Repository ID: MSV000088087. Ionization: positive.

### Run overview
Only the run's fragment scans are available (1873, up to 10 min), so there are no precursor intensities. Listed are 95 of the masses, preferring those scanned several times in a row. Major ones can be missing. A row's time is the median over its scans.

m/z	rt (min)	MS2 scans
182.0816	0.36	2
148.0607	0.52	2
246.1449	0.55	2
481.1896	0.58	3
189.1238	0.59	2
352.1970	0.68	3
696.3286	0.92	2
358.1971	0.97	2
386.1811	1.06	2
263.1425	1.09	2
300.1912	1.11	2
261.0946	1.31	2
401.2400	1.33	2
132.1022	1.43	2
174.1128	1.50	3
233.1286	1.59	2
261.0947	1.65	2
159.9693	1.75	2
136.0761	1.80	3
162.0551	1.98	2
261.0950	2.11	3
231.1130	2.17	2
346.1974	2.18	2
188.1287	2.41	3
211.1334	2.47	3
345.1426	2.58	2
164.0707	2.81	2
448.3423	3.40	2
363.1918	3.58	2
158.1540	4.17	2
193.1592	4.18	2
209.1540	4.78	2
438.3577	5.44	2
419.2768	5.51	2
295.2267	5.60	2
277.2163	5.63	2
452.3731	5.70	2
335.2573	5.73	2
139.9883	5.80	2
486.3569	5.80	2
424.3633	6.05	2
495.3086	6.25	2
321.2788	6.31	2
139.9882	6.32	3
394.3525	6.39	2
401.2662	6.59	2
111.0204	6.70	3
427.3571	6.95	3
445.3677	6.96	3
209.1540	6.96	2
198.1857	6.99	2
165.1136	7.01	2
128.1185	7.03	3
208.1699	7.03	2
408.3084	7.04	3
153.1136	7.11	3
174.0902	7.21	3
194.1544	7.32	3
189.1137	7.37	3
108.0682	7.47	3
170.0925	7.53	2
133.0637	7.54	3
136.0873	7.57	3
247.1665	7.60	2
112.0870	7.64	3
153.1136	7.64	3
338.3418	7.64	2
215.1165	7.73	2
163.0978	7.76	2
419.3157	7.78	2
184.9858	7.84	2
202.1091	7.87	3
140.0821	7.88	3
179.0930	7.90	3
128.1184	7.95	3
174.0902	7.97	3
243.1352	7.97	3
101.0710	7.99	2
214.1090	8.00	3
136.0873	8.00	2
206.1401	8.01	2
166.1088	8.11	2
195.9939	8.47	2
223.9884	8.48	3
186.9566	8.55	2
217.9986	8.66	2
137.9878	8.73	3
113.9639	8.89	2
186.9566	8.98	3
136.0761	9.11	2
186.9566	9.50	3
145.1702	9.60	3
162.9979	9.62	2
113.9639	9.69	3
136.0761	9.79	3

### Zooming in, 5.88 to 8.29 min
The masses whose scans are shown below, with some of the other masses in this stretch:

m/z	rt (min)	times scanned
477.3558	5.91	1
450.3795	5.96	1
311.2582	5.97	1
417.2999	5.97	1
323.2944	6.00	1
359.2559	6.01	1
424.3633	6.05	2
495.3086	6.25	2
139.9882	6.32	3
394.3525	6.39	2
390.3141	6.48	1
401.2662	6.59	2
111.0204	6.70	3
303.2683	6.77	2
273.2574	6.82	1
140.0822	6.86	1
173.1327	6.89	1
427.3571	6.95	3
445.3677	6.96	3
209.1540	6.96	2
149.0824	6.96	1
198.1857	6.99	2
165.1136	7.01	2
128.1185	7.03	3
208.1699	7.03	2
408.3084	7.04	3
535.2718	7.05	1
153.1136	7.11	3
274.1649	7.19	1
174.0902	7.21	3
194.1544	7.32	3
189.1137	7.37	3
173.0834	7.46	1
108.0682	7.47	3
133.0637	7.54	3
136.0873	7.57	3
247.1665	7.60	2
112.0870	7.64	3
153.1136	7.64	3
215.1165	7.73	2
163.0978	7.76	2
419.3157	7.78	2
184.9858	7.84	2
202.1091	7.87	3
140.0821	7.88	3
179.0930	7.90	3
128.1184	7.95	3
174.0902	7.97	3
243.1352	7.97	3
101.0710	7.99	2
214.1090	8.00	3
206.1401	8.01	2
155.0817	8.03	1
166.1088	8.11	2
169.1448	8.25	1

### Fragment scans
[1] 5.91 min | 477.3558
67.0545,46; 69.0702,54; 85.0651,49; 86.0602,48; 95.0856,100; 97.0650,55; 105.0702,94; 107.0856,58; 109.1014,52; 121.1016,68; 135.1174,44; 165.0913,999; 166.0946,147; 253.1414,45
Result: Low-mass fragments fit 121.1016 C9H13+, 109.1014 C8H13+, 107.0856 C8H11+, 105.0702 C8H9+, 97.0650 C6H9O+, 95.0856 C7H11+, 69.0702 C5H9+. Formula: undetermined. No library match.

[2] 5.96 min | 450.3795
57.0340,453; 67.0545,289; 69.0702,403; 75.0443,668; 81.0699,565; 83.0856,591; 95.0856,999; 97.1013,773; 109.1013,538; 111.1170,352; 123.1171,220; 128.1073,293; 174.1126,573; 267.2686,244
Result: Composition C24H52NO6+; not identified further.
Fragment ions: 57.0340 = C3H5O+; 67.0545 = C5H7+; 69.0702 = C5H9+; 75.0443 = C3H7O2+; 81.0699 = C6H9+; 83.0856 = C6H11+; 95.0856 = C7H11+; 97.1013 = C7H13+; 109.1013 = C8H13+; 111.1170 = C8H15+; 123.1171 = C9H15+; 174.1126 = C8H16NO3+

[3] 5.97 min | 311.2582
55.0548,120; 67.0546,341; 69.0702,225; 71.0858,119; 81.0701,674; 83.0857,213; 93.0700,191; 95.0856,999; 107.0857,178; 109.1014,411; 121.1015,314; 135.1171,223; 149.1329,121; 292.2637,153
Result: Composition C19H35O3+; not identified further.
Fragment ions: 55.0548 = C4H7+; 67.0546 = C5H7+; 69.0702 = C5H9+; 71.0858 = C5H11+; 81.0701 = C6H9+; 83.0857 = C6H11+; 93.0700 = C7H9+; 95.0856 = C7H11+; 107.0857 = C8H11+; 109.1014 = C8H13+; 121.1015 = C9H13+; 135.1171 = C10H15+; 149.1329 = C11H17+

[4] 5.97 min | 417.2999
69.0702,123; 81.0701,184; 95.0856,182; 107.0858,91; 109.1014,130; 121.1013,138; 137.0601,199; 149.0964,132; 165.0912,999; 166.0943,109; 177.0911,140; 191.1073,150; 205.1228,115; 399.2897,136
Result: Composition C26H41O4+; not identified further.
Fragment ions: 69.0702 = C5H9+; 81.0701 = C6H9+; 95.0856 = C7H11+; 107.0858 = C8H11+; 109.1014 = C8H13+; 121.1013 = C9H13+; 137.0601 = C8H9O2+; 149.0964 = C10H13O+; 165.0912 = C10H13O2+; 177.0911 = C11H13O2+; 191.1073 = C12H15O2+; 205.1228 = C13H17O2+; 399.2897 = C26H39O3+

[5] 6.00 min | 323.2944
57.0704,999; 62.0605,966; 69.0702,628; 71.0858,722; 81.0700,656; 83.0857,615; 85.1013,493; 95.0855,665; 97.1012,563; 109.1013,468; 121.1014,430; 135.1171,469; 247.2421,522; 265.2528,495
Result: Composition C21H39O2+; not identified further.
Fragment ions: 57.0704 = C4H9+; 69.0702 = C5H9+; 71.0858 = C5H11+; 81.0700 = C6H9+; 83.0857 = C6H11+; 85.1013 = C6H13+; 95.0855 = C7H11+; 97.1012 = C7H13+; 109.1013 = C8H13+; 121.1014 = C9H13+; 135.1171 = C10H15+; 247.2421 = C18H31+; 265.2528 = C18H33O+

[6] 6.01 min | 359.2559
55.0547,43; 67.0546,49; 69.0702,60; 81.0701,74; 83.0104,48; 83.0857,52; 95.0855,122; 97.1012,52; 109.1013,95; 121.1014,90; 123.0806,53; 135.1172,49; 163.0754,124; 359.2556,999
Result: Composition C21H36NaO3+; not identified further. Another ion of the same compound would help confirm this.
Fragment ions: 55.0547 = C4H7+; 67.0546 = C5H7+; 69.0702 = C5H9+; 81.0701 = C6H9+; 83.0104 = C2H4NaO2+; 83.0857 = C6H11+; 95.0855 = C7H11+; 97.1012 = C7H13+; 109.1013 = C8H13+; 121.1014 = C9H13+; 123.0806 = C8H11O+; 135.1172 = C10H15+; 163.0754 = C10H11O2+; 359.2556 = C21H36NaO3+ precursor

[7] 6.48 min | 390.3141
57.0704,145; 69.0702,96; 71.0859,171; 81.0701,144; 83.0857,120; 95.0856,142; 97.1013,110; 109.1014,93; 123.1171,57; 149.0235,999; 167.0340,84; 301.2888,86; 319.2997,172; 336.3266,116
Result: Low-mass fragments fit 123.1171 C9H15+, 109.1014 C8H13+, 97.1013 C7H13+, 95.0856 C7H11+, 83.0857 C6H11+, 81.0701 C6H9+, 71.0859 C5H11+, 69.0702 C5H9+, 57.0704 C4H9+. Formula: undetermined. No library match.

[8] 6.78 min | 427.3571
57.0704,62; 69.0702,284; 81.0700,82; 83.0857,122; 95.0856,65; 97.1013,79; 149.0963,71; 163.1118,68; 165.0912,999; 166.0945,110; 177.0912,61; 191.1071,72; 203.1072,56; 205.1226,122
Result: Composition C29H47O2+; not identified further.
Fragment ions: 57.0704 = C4H9+; 69.0702 = C5H9+; 81.0700 = C6H9+; 83.0857 = C6H11+; 95.0856 = C7H11+; 97.1013 = C7H13+; 149.0963 = C10H13O+; 163.1118 = C11H15O+; 165.0912 = C10H13O2+; 177.0912 = C11H13O2+; 191.1071 = C12H15O2+; 203.1072 = C13H15O2+; 205.1226 = C13H17O2+

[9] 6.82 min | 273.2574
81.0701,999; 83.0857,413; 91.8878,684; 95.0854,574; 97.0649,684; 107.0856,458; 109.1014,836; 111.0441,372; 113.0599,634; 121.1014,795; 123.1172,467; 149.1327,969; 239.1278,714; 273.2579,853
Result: Best ion formula, uncertain: C20H33+.
Fragment ions: 81.0701 = C6H9+; 83.0857 = C6H11+; 95.0854 = C7H11+; 107.0856 = C8H11+; 109.1014 = C8H13+; 121.1014 = C9H13+; 123.1172 = C9H15+; 149.1327 = C11H17+; 273.2579 = C20H33+ precursor

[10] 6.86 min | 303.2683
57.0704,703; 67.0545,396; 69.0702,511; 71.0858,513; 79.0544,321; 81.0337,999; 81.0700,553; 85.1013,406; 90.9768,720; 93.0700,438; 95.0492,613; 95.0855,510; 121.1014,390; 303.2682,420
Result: Composition C21H35O+; not identified further.
Fragment ions: 57.0704 = C4H9+; 67.0545 = C5H7+; 69.0702 = C5H9+; 71.0858 = C5H11+; 79.0544 = C6H7+; 81.0337 = C5H5O+; 81.0700 = C6H9+; 85.1013 = C6H13+; 93.0700 = C7H9+; 95.0492 = C6H7O+; 95.0855 = C7H11+; 121.1014 = C9H13+; 303.2682 = C21H35O+ precursor

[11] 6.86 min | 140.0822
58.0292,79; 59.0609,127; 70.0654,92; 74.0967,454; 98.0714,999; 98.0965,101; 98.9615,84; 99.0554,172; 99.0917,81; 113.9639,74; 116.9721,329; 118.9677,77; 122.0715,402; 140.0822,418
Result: C6H10N3O+; most likely C6H9N3O as [M+H]+. No structure assigned.
Fragment ions: 58.0292 = C2H4NO+; 59.0609 = C2H7N2+; 70.0654 = C4H8N+; 98.0714 = C4H8N3+; 99.0554 = C4H7N2O+; 122.0715 = C6H8N3+; 140.0822 = C6H10N3O+ precursor

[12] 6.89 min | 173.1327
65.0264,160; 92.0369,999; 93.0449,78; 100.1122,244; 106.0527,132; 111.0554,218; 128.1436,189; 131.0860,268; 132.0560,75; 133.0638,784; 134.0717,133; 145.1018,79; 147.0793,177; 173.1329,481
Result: Best ion formula, uncertain: C13H17+. Another ion of the same compound would help confirm this. Some main peaks are unassigned, so the spectrum may be mixed.

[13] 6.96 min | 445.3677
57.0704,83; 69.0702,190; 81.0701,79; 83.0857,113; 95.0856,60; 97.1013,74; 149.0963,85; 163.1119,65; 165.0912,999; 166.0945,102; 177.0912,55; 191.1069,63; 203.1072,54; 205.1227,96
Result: Composition C29H49O3+; not identified further.
Fragment ions: 57.0704 = C4H9+; 69.0702 = C5H9+; 81.0701 = C6H9+; 83.0857 = C6H11+; 95.0856 = C7H11+; 97.1013 = C7H13+; 149.0963 = C10H13O+; 163.1119 = C11H15O+; 165.0912 = C10H13O2+; 177.0912 = C11H13O2+; 191.1069 = C12H15O2+; 203.1072 = C13H15O2+; 205.1227 = C13H17O2+

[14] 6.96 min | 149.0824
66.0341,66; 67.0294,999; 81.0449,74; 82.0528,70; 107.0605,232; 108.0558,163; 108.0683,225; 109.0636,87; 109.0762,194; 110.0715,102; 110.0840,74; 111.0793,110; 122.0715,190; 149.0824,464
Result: Composition C7H9N4+; not identified further.
Fragment ions: 66.0341 = C4H4N+; 67.0294 = C3H3N2+; 81.0449 = C4H5N2+; 107.0605 = C6H7N2+; 108.0558 = C5H6N3+; 108.0683 = C6H8N2+•; 109.0762 = C6H9N2+; 110.0715 = C5H8N3+; 122.0715 = C6H8N3+; 149.0824 = C7H9N4+ precursor

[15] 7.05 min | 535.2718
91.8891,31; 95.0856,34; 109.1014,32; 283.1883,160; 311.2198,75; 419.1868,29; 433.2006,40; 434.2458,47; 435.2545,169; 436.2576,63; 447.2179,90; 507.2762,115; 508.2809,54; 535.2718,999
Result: Precursor loses CO to 507.2762. Low-mass fragments fit 109.1014 C8H13+, 95.0856 C7H11+. Formula: undetermined. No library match.

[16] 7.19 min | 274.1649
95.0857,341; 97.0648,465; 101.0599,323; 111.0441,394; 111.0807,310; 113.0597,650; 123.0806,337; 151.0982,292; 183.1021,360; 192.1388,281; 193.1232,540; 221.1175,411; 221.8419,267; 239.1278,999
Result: Best ion formula, uncertain: C13H24NO5+. This spectrum alone may not be enough to confirm it.
Fragment ions: 95.0857 = C7H11+; 97.0648 = C6H9O+; 101.0599 = C5H9O2+; 111.0441 = C6H7O2+; 111.0807 = C7H11O+; 113.0597 = C6H9O2+; 123.0806 = C8H11O+; 183.1021 = C10H15O3+; 192.1388 = C12H18NO+; 193.1232 = C12H17O2+; 221.1175 = C13H17O3+; 239.1278 = C13H19O4+

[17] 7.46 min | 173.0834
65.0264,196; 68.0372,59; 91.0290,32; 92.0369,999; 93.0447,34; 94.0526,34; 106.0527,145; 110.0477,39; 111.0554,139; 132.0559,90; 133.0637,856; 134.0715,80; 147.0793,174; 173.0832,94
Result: Low-mass fragments fit 132.0559 C7H6N3+. Formula: undetermined. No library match.

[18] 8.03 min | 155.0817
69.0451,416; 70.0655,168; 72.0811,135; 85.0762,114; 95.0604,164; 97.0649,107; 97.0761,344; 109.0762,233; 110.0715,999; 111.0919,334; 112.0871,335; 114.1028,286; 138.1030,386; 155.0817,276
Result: C7H11N2O2+; most likely C7H10N2O2 as [M+H]+. No structure assigned.
Fragment ions: 69.0451 = C3H5N2+; 70.0655 = C4H8N+; 72.0811 = C4H10N+; 85.0762 = C4H9N2+; 95.0604 = C5H7N2+; 97.0649 = C6H9O+; 97.0761 = C5H9N2+; 109.0762 = C6H9N2+; 111.0919 = C6H11N2+; 155.0817 = C7H11N2O2+ precursor

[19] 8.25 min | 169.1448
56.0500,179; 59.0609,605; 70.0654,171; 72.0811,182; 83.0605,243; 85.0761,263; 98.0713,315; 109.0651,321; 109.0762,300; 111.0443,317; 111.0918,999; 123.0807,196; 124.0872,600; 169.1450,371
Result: C8H17N4+; most likely C8H16N4 as [M+H]+. No structure assigned.
Fragment ions: 56.0500 = C3H6N+; 59.0609 = C2H7N2+; 70.0654 = C4H8N+; 72.0811 = C4H10N+; 83.0605 = C4H7N2+; 85.0761 = C4H9N2+; 98.0713 = C4H8N3+; 109.0762 = C6H9N2+; 111.0918 = C6H11N2+; 124.0872 = C6H10N3+; 169.1450 = C8H17N4+ precursor

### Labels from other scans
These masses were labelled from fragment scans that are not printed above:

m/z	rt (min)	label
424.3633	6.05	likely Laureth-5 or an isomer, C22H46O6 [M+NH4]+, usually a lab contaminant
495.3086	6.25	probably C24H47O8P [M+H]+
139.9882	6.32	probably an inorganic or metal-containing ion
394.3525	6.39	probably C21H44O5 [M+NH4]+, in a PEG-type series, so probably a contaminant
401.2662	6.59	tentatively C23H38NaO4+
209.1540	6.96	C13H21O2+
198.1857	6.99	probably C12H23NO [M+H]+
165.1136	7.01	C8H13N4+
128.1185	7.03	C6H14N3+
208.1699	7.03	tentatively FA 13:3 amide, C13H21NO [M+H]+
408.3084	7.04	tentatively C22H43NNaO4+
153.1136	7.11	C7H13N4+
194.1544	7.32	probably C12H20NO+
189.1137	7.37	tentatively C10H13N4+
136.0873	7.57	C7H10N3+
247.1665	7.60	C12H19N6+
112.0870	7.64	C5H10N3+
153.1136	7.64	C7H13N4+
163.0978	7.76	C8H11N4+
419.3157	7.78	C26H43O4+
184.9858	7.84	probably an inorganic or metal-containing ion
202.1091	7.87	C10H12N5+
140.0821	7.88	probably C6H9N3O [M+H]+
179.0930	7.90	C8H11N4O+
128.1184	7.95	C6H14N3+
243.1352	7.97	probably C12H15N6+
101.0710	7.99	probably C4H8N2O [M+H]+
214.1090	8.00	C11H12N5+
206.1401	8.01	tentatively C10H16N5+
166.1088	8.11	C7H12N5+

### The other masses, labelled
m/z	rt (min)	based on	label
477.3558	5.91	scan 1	unknown
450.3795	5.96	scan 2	C24H52NO6+
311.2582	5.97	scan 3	C19H35O3+
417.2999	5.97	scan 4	C26H41O4+
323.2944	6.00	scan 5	C21H39O2+
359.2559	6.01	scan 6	probably C21H36NaO3+
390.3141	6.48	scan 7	unknown
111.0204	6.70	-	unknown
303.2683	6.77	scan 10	C21H35O+
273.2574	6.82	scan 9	tentatively C20H33+
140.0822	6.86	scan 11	probably C6H9N3O [M+H]+
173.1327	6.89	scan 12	tentatively C13H17+ (the spectrum may be mixed)
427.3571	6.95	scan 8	C29H47O2+
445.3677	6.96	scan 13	C29H49O3+
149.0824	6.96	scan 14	C7H9N4+
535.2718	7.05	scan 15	unknown
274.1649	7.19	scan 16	tentatively C13H24NO5+
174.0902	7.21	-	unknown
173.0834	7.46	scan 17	unknown
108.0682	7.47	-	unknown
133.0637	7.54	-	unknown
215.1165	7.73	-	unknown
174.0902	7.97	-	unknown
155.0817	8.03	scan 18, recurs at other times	probably C7H10N2O2 [M+H]+ (perhaps background, or a peak's tail)
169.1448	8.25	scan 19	probably C8H16N4 [M+H]+